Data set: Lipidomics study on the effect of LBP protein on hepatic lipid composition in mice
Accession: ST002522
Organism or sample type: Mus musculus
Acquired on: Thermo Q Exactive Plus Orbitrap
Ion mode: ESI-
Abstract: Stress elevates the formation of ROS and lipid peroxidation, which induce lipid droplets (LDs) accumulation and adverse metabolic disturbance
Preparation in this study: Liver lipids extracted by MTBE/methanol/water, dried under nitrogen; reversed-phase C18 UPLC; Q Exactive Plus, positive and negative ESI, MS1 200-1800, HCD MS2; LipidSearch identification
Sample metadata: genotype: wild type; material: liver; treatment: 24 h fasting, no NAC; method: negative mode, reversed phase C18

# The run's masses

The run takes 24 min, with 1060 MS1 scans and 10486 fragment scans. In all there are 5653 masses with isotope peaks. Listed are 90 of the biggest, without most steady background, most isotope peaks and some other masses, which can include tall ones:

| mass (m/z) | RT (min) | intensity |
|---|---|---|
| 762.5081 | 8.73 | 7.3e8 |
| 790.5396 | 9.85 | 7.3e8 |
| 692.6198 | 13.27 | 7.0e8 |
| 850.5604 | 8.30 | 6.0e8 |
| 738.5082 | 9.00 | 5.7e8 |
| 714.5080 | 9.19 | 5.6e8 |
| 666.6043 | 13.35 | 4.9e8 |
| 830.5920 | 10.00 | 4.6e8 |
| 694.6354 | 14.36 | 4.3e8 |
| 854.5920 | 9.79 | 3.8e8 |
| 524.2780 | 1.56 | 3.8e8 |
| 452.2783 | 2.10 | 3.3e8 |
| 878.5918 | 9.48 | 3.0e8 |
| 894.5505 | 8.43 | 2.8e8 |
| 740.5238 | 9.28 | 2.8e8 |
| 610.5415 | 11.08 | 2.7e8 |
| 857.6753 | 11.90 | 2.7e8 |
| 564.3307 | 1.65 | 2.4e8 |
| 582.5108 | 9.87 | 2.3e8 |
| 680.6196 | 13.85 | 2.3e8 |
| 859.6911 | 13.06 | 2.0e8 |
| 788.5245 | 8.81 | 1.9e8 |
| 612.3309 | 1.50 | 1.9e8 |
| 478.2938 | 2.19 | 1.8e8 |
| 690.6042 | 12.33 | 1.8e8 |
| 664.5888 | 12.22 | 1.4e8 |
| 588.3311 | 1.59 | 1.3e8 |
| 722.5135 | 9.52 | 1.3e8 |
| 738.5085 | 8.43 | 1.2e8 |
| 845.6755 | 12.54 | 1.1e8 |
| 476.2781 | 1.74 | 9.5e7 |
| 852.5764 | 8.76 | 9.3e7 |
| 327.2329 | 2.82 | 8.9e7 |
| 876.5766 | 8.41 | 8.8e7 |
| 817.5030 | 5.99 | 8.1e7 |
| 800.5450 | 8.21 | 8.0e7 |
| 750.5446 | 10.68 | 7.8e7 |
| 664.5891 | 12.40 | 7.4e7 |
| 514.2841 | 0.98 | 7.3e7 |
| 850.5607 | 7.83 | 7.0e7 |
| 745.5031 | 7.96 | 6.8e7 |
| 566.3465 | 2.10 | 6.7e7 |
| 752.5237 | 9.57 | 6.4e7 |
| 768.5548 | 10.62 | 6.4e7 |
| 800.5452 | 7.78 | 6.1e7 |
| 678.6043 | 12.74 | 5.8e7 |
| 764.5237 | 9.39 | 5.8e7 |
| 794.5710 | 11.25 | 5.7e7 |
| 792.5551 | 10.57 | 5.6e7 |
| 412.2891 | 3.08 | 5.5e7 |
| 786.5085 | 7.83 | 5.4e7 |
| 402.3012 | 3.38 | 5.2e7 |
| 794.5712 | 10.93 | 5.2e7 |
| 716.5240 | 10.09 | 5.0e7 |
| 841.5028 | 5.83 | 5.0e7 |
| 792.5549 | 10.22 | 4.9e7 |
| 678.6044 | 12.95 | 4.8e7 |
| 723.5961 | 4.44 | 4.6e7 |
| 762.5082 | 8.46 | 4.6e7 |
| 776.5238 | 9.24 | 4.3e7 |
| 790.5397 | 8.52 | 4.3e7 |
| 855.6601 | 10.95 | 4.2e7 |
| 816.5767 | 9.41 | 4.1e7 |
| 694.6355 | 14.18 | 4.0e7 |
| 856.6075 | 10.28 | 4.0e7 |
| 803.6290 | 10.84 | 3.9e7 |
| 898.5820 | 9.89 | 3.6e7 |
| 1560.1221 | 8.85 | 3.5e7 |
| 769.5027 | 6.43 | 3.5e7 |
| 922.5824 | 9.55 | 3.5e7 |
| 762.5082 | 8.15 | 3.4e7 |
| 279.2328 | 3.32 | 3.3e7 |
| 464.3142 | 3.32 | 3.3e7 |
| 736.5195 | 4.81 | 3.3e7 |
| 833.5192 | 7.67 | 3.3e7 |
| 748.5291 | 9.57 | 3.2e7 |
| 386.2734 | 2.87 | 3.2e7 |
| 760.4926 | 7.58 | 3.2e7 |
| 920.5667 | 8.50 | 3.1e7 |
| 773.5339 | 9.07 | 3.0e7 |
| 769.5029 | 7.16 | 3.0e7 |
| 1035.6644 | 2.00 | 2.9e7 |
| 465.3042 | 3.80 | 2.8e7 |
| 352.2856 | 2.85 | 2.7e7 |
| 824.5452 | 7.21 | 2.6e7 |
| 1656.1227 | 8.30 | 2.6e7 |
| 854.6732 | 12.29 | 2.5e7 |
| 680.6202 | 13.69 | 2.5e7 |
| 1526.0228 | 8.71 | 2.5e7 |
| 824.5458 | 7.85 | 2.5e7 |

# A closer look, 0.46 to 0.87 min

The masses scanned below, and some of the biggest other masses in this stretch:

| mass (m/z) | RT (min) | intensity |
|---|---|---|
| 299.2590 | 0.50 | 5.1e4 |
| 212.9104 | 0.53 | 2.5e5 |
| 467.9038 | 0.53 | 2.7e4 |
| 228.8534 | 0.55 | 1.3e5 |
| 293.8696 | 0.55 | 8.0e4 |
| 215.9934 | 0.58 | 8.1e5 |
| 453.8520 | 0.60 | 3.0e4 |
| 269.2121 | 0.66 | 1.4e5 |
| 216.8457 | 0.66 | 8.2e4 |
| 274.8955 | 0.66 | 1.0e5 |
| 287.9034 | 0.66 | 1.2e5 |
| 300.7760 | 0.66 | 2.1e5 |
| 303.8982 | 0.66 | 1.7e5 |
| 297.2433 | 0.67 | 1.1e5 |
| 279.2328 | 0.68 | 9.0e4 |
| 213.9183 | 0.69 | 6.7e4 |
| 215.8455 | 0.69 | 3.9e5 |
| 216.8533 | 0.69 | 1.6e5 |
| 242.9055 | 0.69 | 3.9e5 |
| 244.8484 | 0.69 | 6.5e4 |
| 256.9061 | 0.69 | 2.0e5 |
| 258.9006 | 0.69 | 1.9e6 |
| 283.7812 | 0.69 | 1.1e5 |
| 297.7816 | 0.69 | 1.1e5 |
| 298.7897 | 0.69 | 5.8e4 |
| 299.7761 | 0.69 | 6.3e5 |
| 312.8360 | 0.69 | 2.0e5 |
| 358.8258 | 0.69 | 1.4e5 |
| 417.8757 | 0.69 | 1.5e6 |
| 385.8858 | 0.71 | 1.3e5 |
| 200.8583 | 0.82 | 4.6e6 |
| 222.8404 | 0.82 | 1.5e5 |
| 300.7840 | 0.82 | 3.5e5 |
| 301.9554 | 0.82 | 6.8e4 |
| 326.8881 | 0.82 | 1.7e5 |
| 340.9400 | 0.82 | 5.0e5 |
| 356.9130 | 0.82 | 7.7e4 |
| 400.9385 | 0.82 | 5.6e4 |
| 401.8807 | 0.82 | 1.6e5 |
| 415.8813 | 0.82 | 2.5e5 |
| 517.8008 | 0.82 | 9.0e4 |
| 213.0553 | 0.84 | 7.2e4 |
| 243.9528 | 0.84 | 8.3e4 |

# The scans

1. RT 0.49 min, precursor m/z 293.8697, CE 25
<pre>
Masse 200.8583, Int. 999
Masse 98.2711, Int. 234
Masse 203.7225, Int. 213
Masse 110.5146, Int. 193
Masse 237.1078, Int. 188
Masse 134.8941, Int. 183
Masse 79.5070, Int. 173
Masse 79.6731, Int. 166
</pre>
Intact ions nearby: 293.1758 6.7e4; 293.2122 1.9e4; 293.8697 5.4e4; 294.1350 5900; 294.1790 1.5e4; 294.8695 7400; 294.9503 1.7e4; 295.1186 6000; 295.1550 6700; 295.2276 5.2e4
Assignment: Reads as inorganic or metal-containing ion. (p = 0.80)

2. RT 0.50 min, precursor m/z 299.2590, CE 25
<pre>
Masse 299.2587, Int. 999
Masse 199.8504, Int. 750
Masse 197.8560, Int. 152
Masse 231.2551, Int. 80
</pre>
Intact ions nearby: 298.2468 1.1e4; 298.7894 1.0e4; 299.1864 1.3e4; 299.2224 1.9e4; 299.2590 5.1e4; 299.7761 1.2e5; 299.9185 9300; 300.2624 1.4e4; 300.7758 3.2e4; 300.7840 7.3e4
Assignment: Best ion formula, uncertain: C18H35O3-.

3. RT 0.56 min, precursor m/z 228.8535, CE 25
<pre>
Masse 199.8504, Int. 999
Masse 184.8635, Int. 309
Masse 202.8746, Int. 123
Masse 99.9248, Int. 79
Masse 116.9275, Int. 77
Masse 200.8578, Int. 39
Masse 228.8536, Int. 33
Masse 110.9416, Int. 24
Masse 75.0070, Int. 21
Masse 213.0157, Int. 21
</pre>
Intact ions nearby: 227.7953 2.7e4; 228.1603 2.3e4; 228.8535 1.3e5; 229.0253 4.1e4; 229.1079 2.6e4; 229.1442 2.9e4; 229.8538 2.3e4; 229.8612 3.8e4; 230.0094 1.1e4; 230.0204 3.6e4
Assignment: Reads as inorganic or metal-containing ion. (p = 0.80)

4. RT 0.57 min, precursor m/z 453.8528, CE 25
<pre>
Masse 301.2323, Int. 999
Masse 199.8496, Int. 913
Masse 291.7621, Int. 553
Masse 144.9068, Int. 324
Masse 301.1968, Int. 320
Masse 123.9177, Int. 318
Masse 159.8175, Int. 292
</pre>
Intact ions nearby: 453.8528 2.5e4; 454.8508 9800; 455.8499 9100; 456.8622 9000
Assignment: Reads as inorganic or metal-containing ion. (p = 0.65)

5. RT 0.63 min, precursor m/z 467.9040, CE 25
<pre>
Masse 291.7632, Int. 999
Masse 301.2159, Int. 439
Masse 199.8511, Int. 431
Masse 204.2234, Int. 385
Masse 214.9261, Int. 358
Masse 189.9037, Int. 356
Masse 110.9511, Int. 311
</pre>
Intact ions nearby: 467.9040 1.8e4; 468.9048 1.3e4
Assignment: Reads as inorganic or metal-containing ion. (p = 0.65)

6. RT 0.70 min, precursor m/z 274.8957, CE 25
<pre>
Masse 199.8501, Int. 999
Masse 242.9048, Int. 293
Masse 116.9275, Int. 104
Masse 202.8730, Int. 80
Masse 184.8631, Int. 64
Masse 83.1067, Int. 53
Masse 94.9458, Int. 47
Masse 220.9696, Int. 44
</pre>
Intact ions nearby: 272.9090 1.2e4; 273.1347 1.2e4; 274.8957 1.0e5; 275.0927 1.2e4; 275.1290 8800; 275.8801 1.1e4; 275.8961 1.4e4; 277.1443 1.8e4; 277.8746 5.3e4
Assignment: Reads as inorganic or metal-containing ion. (p = 0.80)

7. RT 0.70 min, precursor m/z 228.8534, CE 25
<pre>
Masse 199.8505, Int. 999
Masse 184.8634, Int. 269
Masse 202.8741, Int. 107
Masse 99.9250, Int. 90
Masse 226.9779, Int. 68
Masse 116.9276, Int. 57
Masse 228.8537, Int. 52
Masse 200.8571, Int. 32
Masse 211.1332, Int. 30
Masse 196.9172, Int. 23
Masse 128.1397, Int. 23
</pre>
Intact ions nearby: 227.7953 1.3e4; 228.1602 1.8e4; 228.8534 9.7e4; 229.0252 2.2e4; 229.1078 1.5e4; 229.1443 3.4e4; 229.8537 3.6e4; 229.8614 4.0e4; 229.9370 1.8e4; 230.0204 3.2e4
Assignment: Reads as inorganic or metal-containing ion. (p = 0.80)

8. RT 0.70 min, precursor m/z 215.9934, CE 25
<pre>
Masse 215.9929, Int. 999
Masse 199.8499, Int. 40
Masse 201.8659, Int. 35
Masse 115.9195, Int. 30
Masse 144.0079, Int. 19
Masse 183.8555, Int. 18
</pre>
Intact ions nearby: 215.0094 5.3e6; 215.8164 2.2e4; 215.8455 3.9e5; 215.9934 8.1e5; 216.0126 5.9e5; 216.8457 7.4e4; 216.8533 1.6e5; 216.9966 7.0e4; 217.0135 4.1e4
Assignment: Reads as inorganic or metal-containing ion. (p = 0.80) The spectrum may be mixed.

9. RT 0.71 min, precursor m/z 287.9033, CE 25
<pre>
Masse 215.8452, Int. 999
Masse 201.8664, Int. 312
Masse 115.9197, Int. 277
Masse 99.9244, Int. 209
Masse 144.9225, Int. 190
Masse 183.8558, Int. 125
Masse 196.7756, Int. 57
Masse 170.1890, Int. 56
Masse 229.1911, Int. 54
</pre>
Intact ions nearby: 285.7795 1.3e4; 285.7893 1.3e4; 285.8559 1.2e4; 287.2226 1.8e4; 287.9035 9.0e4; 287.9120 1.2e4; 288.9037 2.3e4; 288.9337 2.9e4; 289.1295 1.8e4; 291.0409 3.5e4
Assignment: Reads as inorganic or metal-containing ion. (p = 0.80)

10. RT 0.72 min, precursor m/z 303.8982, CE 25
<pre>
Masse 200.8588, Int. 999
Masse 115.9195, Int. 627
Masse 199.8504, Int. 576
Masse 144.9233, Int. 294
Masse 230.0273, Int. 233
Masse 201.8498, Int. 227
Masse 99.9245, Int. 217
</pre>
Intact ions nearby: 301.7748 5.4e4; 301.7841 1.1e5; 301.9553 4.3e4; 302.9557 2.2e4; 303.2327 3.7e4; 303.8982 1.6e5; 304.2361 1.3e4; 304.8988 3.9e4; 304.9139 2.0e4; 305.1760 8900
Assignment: Reads as inorganic or metal-containing ion. (p = 0.80)

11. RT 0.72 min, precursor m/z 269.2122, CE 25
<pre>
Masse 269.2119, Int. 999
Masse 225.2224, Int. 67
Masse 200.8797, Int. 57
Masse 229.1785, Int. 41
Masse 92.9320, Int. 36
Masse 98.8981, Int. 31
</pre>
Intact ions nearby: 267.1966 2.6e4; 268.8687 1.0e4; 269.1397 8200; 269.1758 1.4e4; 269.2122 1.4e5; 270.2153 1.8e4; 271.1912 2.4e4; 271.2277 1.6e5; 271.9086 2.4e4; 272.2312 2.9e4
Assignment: Ion formula C16H29O3-; adduct and structure open.

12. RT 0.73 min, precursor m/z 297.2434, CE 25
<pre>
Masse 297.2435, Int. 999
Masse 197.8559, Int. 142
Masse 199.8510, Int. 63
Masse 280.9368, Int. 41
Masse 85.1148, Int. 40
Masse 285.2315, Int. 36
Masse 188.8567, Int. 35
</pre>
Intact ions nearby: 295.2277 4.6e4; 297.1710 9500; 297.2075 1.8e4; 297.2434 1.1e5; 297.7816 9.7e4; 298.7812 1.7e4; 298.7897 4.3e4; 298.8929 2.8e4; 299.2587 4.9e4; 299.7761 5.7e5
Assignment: Best ion formula, uncertain: C18H33O3-. This scan alone may not settle the call.

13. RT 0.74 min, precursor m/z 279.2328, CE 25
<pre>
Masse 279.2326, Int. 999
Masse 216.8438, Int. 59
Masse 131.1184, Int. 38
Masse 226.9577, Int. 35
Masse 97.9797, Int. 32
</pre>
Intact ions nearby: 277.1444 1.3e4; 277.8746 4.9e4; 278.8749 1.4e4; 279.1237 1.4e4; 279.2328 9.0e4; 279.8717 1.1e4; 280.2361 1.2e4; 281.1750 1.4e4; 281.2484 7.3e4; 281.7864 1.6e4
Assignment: Best ion formula, uncertain: C18H31O2-. This scan alone may not settle the call.

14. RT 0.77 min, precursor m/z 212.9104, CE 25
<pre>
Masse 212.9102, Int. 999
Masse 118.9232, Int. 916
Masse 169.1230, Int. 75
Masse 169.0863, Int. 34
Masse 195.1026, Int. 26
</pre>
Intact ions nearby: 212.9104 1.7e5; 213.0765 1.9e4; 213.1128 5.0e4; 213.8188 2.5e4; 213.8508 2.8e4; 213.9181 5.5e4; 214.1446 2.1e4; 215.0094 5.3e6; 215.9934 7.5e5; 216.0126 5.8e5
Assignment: Reads as inorganic or metal-containing ion. This scan alone may not settle the call. (p = 0.78)

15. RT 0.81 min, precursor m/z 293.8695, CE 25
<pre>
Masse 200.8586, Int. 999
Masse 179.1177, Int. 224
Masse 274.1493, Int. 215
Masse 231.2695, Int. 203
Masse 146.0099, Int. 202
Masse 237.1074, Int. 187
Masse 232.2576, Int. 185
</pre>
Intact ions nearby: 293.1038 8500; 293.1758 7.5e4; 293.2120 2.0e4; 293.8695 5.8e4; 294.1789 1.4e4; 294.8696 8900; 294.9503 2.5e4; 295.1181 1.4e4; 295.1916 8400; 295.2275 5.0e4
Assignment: Reads as inorganic or metal-containing ion. This scan alone may not settle the call. (p = 0.76)

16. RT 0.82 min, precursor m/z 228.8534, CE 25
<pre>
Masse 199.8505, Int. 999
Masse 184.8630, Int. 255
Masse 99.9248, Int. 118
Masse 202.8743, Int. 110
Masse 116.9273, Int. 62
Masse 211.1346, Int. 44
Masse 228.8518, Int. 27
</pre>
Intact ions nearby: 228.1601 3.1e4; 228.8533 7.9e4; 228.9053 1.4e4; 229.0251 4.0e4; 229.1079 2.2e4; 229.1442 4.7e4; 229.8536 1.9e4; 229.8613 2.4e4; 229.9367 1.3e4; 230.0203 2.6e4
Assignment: Reads as inorganic or metal-containing ion. (p = 0.80) The spectrum may be mixed.

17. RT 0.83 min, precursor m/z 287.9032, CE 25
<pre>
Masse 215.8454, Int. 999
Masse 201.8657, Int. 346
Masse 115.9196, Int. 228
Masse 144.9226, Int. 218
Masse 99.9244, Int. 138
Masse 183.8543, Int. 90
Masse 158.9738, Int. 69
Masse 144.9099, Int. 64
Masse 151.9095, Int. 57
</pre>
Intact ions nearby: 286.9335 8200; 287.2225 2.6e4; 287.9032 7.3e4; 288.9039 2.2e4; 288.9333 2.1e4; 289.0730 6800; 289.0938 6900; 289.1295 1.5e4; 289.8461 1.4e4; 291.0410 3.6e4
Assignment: Reads as inorganic or metal-containing ion. (p = 0.80)

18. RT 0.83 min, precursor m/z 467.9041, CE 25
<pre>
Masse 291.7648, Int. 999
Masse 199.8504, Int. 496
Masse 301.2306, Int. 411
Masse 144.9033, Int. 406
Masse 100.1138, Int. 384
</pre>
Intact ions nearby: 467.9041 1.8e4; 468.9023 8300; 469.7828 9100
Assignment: Reads as inorganic or metal-containing ion. (p = 0.65)

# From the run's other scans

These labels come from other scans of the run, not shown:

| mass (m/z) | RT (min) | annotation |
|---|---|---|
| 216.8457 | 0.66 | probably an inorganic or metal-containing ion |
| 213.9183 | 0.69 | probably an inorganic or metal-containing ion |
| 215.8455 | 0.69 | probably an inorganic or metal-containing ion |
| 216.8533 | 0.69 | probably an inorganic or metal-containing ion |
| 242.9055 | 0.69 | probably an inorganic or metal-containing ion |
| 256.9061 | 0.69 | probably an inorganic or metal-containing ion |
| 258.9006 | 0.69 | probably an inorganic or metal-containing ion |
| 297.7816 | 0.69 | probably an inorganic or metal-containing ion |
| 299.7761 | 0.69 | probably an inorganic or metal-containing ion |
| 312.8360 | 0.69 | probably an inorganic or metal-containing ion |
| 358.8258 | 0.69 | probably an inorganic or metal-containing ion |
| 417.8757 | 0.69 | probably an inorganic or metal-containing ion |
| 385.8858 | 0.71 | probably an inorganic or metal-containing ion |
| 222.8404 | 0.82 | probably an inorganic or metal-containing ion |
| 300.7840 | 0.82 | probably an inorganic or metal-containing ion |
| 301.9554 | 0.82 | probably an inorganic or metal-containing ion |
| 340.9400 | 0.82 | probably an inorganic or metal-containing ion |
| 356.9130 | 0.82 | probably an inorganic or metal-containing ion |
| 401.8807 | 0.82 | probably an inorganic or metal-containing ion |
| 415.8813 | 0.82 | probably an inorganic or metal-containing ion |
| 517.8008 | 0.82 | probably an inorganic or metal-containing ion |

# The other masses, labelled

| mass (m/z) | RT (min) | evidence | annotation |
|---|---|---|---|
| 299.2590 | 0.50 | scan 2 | tentatively C18H35O3- |
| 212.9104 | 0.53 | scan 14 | probably an inorganic or metal-containing ion |
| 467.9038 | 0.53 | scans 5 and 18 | probably an inorganic or metal-containing ion |
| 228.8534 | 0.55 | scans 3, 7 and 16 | probably an inorganic or metal-containing ion |
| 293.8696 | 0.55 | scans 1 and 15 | probably an inorganic or metal-containing ion |
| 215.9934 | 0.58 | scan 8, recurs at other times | probably an inorganic or metal-containing ion (perhaps background, or a peak's tail) |
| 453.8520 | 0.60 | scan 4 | probably an inorganic or metal-containing ion |
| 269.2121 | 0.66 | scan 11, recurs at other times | probably C16H29O3- (perhaps background, or a peak's tail) |
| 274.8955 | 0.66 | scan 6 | probably an inorganic or metal-containing ion |
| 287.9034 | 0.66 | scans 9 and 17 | probably an inorganic or metal-containing ion |
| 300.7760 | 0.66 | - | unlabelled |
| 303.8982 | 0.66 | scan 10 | probably an inorganic or metal-containing ion |
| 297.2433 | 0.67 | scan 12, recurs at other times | tentatively C18H33O3- (perhaps background, or a peak's tail) |
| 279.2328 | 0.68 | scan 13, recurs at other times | tentatively C18H31O2- (perhaps background, or a peak's tail) |
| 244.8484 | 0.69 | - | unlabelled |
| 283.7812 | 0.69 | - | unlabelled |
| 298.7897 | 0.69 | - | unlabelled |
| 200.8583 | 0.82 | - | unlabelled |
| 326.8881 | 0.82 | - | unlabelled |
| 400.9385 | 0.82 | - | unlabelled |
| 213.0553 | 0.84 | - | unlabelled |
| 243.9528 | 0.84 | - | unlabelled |